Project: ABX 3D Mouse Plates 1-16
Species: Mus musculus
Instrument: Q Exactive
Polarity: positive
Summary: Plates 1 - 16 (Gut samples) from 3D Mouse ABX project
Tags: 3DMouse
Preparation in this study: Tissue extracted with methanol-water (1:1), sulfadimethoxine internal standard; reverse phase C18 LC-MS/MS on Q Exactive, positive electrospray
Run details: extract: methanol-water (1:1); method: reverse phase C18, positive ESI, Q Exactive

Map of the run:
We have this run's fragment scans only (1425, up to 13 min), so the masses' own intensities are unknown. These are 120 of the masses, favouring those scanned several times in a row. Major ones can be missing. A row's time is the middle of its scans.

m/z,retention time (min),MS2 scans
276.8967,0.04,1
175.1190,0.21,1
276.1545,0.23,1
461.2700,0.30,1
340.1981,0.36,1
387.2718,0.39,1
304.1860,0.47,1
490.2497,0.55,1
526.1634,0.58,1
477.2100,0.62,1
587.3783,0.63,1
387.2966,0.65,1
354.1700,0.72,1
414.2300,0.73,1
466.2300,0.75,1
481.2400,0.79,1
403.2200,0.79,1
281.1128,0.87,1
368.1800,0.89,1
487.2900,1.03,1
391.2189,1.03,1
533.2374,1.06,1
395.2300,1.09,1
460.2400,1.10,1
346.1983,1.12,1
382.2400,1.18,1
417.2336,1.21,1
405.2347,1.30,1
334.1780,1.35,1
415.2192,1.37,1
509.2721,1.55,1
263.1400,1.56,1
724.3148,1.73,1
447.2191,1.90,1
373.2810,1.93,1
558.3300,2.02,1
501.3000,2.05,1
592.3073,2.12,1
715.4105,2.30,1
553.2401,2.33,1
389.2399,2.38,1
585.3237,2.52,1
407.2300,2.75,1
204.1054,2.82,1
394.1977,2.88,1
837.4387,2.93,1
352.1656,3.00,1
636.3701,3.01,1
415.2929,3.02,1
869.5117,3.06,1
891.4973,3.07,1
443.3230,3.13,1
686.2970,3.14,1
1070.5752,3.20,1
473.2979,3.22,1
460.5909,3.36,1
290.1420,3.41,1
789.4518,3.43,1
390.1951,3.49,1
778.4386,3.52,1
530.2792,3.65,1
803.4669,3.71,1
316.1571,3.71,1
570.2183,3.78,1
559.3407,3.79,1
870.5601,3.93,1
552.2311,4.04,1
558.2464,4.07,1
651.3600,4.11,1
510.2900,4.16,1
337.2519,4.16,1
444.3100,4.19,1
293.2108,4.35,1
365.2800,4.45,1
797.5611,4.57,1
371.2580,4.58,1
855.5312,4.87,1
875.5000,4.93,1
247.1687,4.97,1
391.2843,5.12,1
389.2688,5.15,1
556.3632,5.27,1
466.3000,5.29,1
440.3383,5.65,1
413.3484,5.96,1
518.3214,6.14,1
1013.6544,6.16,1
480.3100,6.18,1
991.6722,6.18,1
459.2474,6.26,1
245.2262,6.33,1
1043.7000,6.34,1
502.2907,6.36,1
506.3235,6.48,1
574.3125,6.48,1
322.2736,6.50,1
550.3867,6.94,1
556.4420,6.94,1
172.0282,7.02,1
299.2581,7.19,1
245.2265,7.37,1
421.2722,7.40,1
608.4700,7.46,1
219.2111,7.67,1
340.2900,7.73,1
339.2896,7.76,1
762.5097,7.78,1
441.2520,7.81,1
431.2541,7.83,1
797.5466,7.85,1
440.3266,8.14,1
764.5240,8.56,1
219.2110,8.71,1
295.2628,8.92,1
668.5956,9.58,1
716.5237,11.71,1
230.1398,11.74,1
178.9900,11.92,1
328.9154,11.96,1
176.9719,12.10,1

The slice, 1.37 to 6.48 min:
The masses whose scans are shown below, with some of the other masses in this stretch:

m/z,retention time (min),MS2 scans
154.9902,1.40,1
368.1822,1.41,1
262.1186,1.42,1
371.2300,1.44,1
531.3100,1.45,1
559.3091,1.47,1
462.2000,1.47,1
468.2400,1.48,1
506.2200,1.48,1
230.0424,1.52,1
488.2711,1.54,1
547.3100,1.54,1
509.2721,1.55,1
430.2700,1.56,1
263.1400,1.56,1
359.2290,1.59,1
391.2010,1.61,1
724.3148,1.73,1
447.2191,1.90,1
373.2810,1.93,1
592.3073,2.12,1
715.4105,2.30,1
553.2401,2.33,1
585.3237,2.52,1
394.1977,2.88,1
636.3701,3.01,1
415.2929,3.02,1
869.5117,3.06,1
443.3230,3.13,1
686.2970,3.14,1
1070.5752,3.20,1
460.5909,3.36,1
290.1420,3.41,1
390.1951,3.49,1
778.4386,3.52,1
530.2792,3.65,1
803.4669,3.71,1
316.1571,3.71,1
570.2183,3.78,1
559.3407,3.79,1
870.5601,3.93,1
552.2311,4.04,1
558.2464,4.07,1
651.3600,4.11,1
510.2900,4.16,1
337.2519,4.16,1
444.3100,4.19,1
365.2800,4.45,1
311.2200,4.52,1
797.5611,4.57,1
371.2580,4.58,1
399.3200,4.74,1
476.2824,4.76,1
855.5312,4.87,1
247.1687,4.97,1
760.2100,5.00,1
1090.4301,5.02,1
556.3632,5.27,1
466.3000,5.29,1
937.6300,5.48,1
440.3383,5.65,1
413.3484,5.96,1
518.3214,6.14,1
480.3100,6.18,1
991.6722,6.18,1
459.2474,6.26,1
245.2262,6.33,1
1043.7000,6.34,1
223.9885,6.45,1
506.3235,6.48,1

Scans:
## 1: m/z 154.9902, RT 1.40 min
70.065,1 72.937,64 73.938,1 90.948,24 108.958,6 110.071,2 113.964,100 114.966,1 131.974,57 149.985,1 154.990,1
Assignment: Likely inorganic or metal-containing ion.

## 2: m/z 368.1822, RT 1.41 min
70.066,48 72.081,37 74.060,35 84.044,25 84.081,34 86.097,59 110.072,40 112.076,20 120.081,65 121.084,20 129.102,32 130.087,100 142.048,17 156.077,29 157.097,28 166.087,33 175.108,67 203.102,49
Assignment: [M+H]+ of C17H25N3O6; a weak lead is Thr-Thr-Phe, CC(O)C(N)C(=O)NC(C(=O)NC(Cc1ccccc1)C(=O)O)C(C)O or something close to it. Likely class: Polypeptides.
Peak assignments:
  203.102 = C8H15N2O4+
  175.108 = C7H15N2O3+
  166.087 = C9H12NO2+
  157.097 = C7H13N2O2+
  156.077 = C6H10N3O2+
  130.087 = C6H12NO2+
  120.081 = C8H10N+
  112.076 = C6H10NO+
  110.072 = C5H8N3+
  86.097 = C5H12N+
  84.081 = C5H10N+
  84.044 = C4H6NO+
  74.060 = C3H8NO+
  72.081 = C4H10N+
  70.066 = C4H8N+

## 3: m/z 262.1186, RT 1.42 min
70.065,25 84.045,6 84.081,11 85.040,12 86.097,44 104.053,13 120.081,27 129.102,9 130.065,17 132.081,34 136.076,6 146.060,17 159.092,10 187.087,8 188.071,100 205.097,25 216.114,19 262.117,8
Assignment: Likely Glycyl-tryptophan, NCC(=O)NC(Cc1c[nH]c2ccccc12)C(=O)O or a close isomer (C13H15N3O3, [M+H]+). Likely class: Carboxylic acids and derivatives.
Peak assignments:
  262.117 = precursor
  216.114 = C12H14N3O+ loss of CH2O2
  205.097 = C11H13N2O2+ loss of C2H3NO
  188.071 = C11H10NO2+ loss of C2H6N2O
  187.087 = C11H11N2O+ loss of C2H5NO2
  159.092 = C10H11N2+
  146.060 = C9H8NO+
  136.076 = C8H10NO+
  132.081 = C9H10N+
  130.065 = C9H8N+
  120.081 = C8H10N+
  86.097 = C5H12N+
  85.040 = C3H5N2O+
  84.081 = C5H10N+
  84.045 = C4H6NO+
  70.065 = C4H8N+

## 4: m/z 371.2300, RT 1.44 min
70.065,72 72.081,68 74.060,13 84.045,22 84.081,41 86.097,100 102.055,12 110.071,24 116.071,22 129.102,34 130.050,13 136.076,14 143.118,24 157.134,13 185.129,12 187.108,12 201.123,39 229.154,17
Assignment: Likely formula C17H30N4O5 ([M+H]+, ion C17H31N4O5+). This scan alone may not settle the call.
Peak assignments:
  229.154 = C11H21N2O3+
  201.123 = C9H17N2O3+
  187.108 = C8H15N2O3+
  185.129 = C9H17N2O2+
  157.134 = C8H17N2O+
  143.118 = C7H15N2O+
  136.076 = C8H10NO+
  130.050 = C5H8NO3+
  116.071 = C5H10NO2+
  110.071 = C5H8N3+
  102.055 = C4H8NO2+
  86.097 = C5H12N+
  84.081 = C5H10N+
  84.045 = C4H6NO+
  74.060 = C3H8NO+
  72.081 = C4H10N+
  70.065 = C4H8N+

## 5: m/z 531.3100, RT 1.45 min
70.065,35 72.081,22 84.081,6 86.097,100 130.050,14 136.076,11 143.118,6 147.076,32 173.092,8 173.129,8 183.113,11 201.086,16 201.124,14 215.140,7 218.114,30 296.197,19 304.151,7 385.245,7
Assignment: Ion formula probably C26H47N2O7S+. The call may need more than this one scan.
Peak assignments:
  215.140 = C10H19N2O3+
  201.124 = C9H17N2O3+
  201.086 = C8H13N2O4+
  183.113 = C9H15N2O2+
  173.129 = C8H17N2O2+
  173.092 = C7H13N2O3+
  147.076 = C5H11N2O3+
  143.118 = C7H15N2O+
  136.076 = C8H10NO+
  130.050 = C5H8NO3+
  86.097 = C5H12N+
  84.081 = C5H10N+
  72.081 = C4H10N+
  70.065 = C4H8N+
Chance of each structure for C26H43NO7S [M+NH4]+:
  CC(CCC(=O)NCCS(=O)(=O)O)C1CCC2C3C(=O)C(O)C4CC(O)CCC4(C)C3CCC12C (in silico) (7%)
  7-oxo-taurodeoxycholate, CC(CCC(=O)NCCS(=O)(=O)O)C1CCC2C3C(=O)CC4CC(O)CCC4(C)C3CC(O)C12C (5%)
  not listed (88%)

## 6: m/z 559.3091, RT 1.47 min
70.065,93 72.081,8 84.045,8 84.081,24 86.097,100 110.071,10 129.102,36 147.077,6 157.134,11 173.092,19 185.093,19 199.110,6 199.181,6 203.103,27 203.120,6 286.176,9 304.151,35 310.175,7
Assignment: Ion formula probably C24H43N6O9+.
Peak assignments:
  304.151 = C12H22N3O6+
  286.176 = C13H24N3O4+
  203.103 = C8H15N2O4+
  199.181 = C11H23N2O+
  185.093 = C8H13N2O3+
  173.092 = C7H13N2O3+
  157.134 = C8H17N2O+
  147.077 = C5H11N2O3+
  110.071 = C5H8N3+
  86.097 = C5H12N+
  84.081 = C5H10N+
  84.045 = C4H6NO+
  72.081 = C4H10N+
  70.065 = C4H8N+

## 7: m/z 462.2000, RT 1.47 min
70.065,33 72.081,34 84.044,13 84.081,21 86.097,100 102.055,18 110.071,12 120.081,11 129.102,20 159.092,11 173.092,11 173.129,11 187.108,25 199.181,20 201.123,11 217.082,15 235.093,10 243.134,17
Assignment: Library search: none. Tentative formulas, best first: C24H29N3NaO5+ 0.09. Low-mass fragments fit 173.129 C8H17N2O2+, 173.092 C7H13N2O3+, 159.092 C10H11N2+, 120.081 C8H10N+, 110.071 C5H8N3+, 102.055 C4H8NO2+, 86.097 C5H12N+, 84.081 C5H10N+, 84.044 C4H6NO+, 72.081 C4H10N+, 70.065 C4H8N+. Commonly read as 86.097 (leucine or isoleucine immonium), 84.081 (lysine or pipecolate immonium), 70.065 (proline immonium), though other structures fit.

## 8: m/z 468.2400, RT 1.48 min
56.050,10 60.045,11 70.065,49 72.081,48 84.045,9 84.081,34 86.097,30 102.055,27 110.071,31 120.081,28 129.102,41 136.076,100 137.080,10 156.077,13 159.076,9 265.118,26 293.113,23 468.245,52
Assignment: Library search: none. Formula: undetermined. Low-mass fragments fit 159.076 C6H11N2O3+, 156.077 C6H10N3O2+, 136.076 C8H10NO+, 120.081 C8H10N+, 110.071 C5H8N3+, 102.055 C4H8NO2+, 86.097 C5H12N+, 84.081 C5H10N+, 84.045 C4H6NO+, 72.081 C4H10N+, 70.065 C4H8N+, 60.045 C2H6NO+, 56.050 C3H6N+. Commonly read as 136.076 (tyrosine immonium), 120.081 (phenylalanine immonium), 110.071 (histidine immonium), though other structures fit.

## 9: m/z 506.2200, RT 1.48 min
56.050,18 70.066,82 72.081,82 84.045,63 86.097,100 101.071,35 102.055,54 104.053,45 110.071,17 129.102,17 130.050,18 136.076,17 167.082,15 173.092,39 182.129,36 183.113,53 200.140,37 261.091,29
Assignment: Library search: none. Formula: undetermined. Low-mass fragments fit 173.092 C7H13N2O3+, 167.082 C8H11N2O2+, 136.076 C8H10NO+, 130.050 C5H8NO3+, 110.071 C5H8N3+, 102.055 C4H8NO2+, 101.071 C4H9N2O+, 86.097 C5H12N+, 84.045 C4H6NO+, 72.081 C4H10N+, 70.066 C4H8N+, 56.050 C3H6N+. Commonly read as 136.076 (tyrosine immonium), 110.071 (histidine immonium), 86.097 (leucine or isoleucine immonium), though other structures fit.

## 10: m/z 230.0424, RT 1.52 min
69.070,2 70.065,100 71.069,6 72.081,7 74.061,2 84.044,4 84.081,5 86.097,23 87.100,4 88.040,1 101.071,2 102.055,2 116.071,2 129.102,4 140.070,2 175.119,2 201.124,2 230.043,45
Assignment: Reads as iron adduct ion (FeC9H18OS+). This scan alone may not settle the call.

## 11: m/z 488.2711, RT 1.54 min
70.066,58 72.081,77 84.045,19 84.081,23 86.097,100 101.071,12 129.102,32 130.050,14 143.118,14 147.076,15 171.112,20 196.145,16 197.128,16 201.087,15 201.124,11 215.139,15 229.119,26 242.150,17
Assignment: Ion formula probably C21H38N5O8+.
Peak assignments:
  242.150 = C11H20N3O3+
  229.119 = C10H17N2O4+
  215.139 = C10H19N2O3+
  201.124 = C9H17N2O3+
  201.087 = C8H13N2O4+
  197.128 = C10H17N2O2+
  196.145 = C10H18N3O+
  171.112 = C8H15N2O2+
  147.076 = C5H11N2O3+
  143.118 = C7H15N2O+
  130.050 = C5H8NO3+
  101.071 = C4H9N2O+
  86.097 = C5H12N+
  84.081 = C5H10N+
  84.045 = C4H6NO+
  72.081 = C4H10N+
  70.066 = C4H8N+

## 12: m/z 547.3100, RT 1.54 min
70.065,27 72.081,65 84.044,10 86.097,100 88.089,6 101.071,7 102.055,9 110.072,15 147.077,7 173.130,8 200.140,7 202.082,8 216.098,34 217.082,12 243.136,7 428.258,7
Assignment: Ion formula probably C23H43N6O9+. This ion alone may not settle the call.
Peak assignments:
  243.136 = C12H15N6+
  217.082 = C8H13N2O5+
  216.098 = C8H14N3O4+
  200.140 = C9H18N3O2+
  147.077 = C5H11N2O3+
  110.072 = C5H8N3+
  102.055 = C4H8NO2+
  101.071 = C4H9N2O+
  86.097 = C5H12N+
  84.044 = C4H6NO+
  72.081 = C4H10N+
  70.065 = C4H8N+

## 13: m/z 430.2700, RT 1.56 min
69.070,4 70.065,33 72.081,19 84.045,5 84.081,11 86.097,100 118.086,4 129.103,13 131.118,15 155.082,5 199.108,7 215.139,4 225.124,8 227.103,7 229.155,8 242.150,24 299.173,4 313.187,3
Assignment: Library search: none. Tentative formulas, best first: C24H36N3O4+ 0.61. If right, neutral C24H35N3O4, [M+H]+. Under C24H36N3O4+: fragment formulas: 242.150 C11H20N3O3+, 229.155 C11H21N2O3+, 227.103 C10H15N2O4+, 225.124 C11H17N2O3+, 199.108 C9H15N2O3+, 155.082 C7H11N2O2+, 131.118 C6H15N2O+, 118.086 C5H12NO2+, 86.097 C5H12N+, 84.081 C5H10N+, 84.045 C4H6NO+, 72.081 C4H10N+, 70.065 C4H8N+.

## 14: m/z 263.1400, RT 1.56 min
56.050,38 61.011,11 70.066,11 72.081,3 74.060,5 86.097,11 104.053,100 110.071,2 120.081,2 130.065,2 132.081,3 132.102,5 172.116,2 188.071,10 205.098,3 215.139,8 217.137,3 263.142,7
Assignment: Composition C14H19N2O3+; not identified further. This scan alone may not settle the call. Much of the strong signal is not assigned to this ion.

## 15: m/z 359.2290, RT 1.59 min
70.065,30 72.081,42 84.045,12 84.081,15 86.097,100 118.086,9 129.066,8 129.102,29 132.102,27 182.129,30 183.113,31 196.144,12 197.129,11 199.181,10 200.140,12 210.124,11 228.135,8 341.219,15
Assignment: [M+H]+ of C16H30N4O5; a weak lead is Gln-Val-Leu, CC(C)CC(NC(=O)C(NC(=O)C(N)CCC(N)=O)C(C)C)C(=O)O or something close to it.
Peak assignments:
  341.219 = C16H29N4O4+ loss of H2O
  228.135 = C10H18N3O3+
  210.124 = C10H16N3O2+
  200.140 = C9H18N3O2+
  199.181 = C11H23N2O+
  197.129 = C10H17N2O2+
  196.144 = C10H18N3O+
  183.113 = C9H15N2O2+
  182.129 = C9H16N3O+
  132.102 = C6H14NO2+
  129.066 = C5H9N2O2+
  118.086 = C5H12NO2+
  86.097 = C5H12N+
  84.081 = C5H10N+
  84.045 = C4H6NO+
  72.081 = C4H10N+
  70.065 = C4H8N+
Chance of each structure for C16H30N4O5 [M+H]+:
  Gln-Val-Leu, CC(C)CC(NC(=O)C(NC(=O)C(N)CCC(N)=O)C(C)C)C(=O)O (18%)
  Gln-Val-Ile, CCC(C)C(NC(=O)C(NC(=O)C(N)CCC(N)=O)C(C)C)C(=O)O (10%)
  Gln-Leu-Val, CC(C)CC(NC(=O)C(N)CCC(N)=O)C(=O)NC(C(=O)O)C(C)C (5%)
  not listed (67%)

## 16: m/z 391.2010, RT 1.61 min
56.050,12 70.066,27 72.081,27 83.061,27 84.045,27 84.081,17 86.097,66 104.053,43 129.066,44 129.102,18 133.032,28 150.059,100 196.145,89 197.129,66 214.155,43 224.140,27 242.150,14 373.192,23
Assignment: [M+H]+ of C16H30N4O5S; a weak lead is Gln-Leu-Met, CSCCC(NC(=O)C(CC(C)C)NC(=O)C(N)CCC(N)=O)C(=O)O or something close to it. Likely class: Polypeptides.
Peak assignments:
  373.192 = C16H29N4O4S+ loss of H2O
  242.150 = C11H20N3O3+
  224.140 = C11H18N3O2+
  214.155 = C10H20N3O2+
  197.129 = C10H17N2O2+
  196.145 = C10H18N3O+
  150.059 = C5H12NO2S+
  133.032 = C5H9O2S+
  129.066 = C5H9N2O2+
  104.053 = C4H10NS+
  86.097 = C5H12N+
  84.081 = C5H10N+
  84.045 = C4H6NO+
  83.061 = C4H7N2+
  72.081 = C4H10N+
  70.066 = C4H8N+
  56.050 = C3H6N+
Chance of each structure for C16H30N4O5S [M+H]+:
  Gln-Leu-Met, CSCCC(NC(=O)C(CC(C)C)NC(=O)C(N)CCC(N)=O)C(=O)O (18%)
  Gln-Ile-Met, CCC(C)C(NC(=O)C(N)CCC(N)=O)C(=O)NC(CCSC)C(=O)O (14%)
  not listed (68%)

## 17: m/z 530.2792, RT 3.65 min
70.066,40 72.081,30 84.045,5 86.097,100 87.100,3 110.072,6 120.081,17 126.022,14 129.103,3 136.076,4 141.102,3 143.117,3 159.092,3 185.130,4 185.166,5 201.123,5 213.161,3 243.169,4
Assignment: Ion formula probably C26H44NO8S+. This ion alone may not settle the call.
Peak assignments:
  126.022 = C2H8NO3S+
  120.081 = C8H10N+
  86.097 = C5H12N+
  84.045 = C4H6NO+
  72.081 = C4H10N+
  70.066 = C4H8N+

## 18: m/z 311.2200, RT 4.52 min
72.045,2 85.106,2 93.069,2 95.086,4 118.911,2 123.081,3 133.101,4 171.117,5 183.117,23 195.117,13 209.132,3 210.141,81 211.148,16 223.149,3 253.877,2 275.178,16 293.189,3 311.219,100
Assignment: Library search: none. Formula: undetermined. Low-mass fragments fit 95.086 C7H11+.

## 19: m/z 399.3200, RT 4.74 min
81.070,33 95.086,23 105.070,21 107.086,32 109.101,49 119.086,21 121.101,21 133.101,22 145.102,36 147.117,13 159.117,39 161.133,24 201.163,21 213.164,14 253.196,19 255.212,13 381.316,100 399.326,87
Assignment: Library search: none. Formula: undetermined. Low-mass fragments fit 161.133 C12H17+, 159.117 C12H15+, 147.117 C11H15+, 145.102 C11H13+, 133.101 C10H13+, 121.101 C9H13+, 119.086 C9H11+, 109.101 C8H13+, 107.086 C8H11+, 105.070 C8H9+, 95.086 C7H11+, 81.070 C6H9+.

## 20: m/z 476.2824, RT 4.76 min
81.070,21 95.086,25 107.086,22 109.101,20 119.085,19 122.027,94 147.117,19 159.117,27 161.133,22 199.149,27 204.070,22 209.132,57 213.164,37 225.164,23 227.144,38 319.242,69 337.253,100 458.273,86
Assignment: Composition C27H42NO4S+; not identified further. Likely class: Steroids and steroid derivatives. This scan alone may not settle the call.
Peak assignments:
  458.273 = C27H40NO3S+ loss of H2O
  337.253 = C24H33O+
  319.242 = C24H31+
  227.144 = C16H19O+
  225.164 = C17H21+
  213.164 = C16H21+
  209.132 = C16H17+
  204.070 = C8H14NO3S+
  199.149 = C15H19+
  161.133 = C12H17+
  159.117 = C12H15+
  147.117 = C11H15+
  122.027 = C3H8NO2S+
  119.085 = C9H11+
  109.101 = C8H13+
  107.086 = C8H11+
  95.086 = C7H11+
  81.070 = C6H9+

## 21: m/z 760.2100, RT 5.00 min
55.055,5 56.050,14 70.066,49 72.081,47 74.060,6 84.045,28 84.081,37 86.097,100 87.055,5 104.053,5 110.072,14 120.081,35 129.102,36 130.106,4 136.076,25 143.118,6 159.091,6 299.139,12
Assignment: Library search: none. Formula: undetermined. Low-mass fragments fit 159.091 C10H11N2+, 143.118 C7H15N2O+, 136.076 C8H10NO+, 120.081 C8H10N+, 110.072 C5H8N3+, 87.055 C3H7N2O+, 86.097 C5H12N+, 84.081 C5H10N+, 84.045 C4H6NO+, 74.060 C3H8NO+, 72.081 C4H10N+, 70.066 C4H8N+, 56.050 C3H6N+, 55.055 C4H7+. Commonly read as 136.076 (tyrosine immonium), 120.081 (phenylalanine immonium), 86.097 (leucine or isoleucine immonium), though other structures fit.

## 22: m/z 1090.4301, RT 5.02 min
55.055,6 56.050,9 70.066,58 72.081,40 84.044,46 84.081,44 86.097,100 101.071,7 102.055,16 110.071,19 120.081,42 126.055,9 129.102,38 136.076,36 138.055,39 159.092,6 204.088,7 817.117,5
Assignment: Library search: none. Formula: undetermined. Low-mass fragments fit 159.092 C10H11N2+, 138.055 C7H8NO2+, 136.076 C8H10NO+, 126.055 C6H8NO2+, 120.081 C8H10N+, 110.071 C5H8N3+, 102.055 C4H8NO2+, 101.071 C4H9N2O+, 86.097 C5H12N+, 84.081 C5H10N+, 84.044 C4H6NO+, 72.081 C4H10N+, 70.066 C4H8N+, 56.050 C3H6N+, 55.055 C4H7+. Commonly read as 136.076 (tyrosine immonium), 120.081 (phenylalanine immonium), 110.071 (histidine immonium), though other structures fit.

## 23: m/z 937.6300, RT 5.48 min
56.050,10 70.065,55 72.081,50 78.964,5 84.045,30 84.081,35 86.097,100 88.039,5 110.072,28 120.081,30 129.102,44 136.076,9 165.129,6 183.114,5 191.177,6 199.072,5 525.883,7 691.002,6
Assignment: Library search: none. Formula: undetermined. Low-mass fragments fit 136.076 C8H10NO+, 120.081 C8H10N+, 110.072 C5H8N3+, 88.039 C3H6NO2+, 86.097 C5H12N+, 84.081 C5H10N+, 84.045 C4H6NO+, 72.081 C4H10N+, 70.065 C4H8N+, 56.050 C3H6N+. Commonly read as 120.081 (phenylalanine immonium), 110.072 (histidine immonium), 86.097 (leucine or isoleucine immonium), though other structures fit.

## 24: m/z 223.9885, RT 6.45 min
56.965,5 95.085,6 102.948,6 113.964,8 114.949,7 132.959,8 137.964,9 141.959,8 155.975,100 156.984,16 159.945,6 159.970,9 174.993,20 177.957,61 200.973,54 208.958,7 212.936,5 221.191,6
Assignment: Likely inorganic or metal-containing ion.

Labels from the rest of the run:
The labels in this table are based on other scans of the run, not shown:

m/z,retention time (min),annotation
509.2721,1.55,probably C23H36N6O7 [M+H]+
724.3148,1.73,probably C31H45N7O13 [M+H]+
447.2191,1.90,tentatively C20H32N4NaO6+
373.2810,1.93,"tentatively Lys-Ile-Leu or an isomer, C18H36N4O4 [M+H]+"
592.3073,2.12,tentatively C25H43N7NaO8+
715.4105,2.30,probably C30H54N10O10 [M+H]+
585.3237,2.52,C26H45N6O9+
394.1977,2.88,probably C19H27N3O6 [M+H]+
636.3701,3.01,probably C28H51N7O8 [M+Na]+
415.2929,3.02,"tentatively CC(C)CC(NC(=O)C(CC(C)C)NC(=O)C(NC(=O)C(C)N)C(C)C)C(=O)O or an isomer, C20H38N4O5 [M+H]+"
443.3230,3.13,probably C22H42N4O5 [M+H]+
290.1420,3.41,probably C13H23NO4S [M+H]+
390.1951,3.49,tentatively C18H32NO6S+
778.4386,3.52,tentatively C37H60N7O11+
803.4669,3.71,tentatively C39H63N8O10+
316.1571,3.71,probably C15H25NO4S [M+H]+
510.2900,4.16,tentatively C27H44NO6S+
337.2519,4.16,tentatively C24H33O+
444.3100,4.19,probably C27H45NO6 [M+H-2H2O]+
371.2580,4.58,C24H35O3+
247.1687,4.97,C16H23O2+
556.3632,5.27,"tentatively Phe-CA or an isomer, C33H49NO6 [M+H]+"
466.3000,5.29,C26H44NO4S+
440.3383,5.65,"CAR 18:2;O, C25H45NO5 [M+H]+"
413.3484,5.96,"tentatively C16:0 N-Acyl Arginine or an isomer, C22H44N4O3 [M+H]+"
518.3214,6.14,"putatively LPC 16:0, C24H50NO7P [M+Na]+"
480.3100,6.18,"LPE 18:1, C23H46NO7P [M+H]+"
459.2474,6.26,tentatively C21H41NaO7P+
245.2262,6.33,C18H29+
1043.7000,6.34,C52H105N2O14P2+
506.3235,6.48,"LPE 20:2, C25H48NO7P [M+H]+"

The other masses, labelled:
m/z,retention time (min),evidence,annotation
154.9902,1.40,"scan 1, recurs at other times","probably an inorganic or metal-containing ion (perhaps background, or a peak's tail)"
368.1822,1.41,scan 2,"tentatively Thr-Thr-Phe or an isomer, C17H25N3O6 [M+H]+"
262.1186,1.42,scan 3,"likely Glycyl-tryptophan or an isomer, C13H15N3O3 [M+H]+"
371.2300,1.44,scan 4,probably C17H30N4O5 [M+H]+
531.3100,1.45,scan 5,tentatively C26H47N2O7S+
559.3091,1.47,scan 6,tentatively C24H43N6O9+
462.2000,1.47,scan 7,no label
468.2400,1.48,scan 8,no label
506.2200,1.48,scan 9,no label
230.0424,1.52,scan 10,probably an iron adduct ion
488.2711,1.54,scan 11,tentatively C21H38N5O8+
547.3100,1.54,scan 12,tentatively C23H43N6O9+
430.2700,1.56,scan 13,no label
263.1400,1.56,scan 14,probably C14H19N2O3+ (the spectrum may be mixed)
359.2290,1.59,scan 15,"tentatively Gln-Val-Leu or an isomer, C16H30N4O5 [M+H]+"
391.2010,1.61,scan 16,"tentatively Gln-Leu-Met or an isomer, C16H30N4O5S [M+H]+"
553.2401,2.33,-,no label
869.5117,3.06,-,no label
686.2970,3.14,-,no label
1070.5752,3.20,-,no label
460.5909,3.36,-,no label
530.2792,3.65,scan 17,tentatively C26H44NO8S+
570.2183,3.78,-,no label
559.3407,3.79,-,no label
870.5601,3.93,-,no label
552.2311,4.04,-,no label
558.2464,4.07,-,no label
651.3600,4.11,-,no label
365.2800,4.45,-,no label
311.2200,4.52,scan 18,no label
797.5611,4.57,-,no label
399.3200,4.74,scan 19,no label
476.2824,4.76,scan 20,probably C27H42NO4S+
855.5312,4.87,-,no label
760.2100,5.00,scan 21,no label
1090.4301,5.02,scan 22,no label
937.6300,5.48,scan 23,no label
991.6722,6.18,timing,probably [2M+H]+ of the molecule that gives 518.3214 (putatively LPC 16:0)
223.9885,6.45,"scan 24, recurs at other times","probably an inorganic or metal-containing ion (perhaps background, or a peak's tail)"

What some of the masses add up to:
- At 6.14 min, 2 masses probably come from one molecule, putatively LPC 16:0 (C24H50NO7P): 518.3214 [M+Na]+ and 991.6722 [2M+H]+.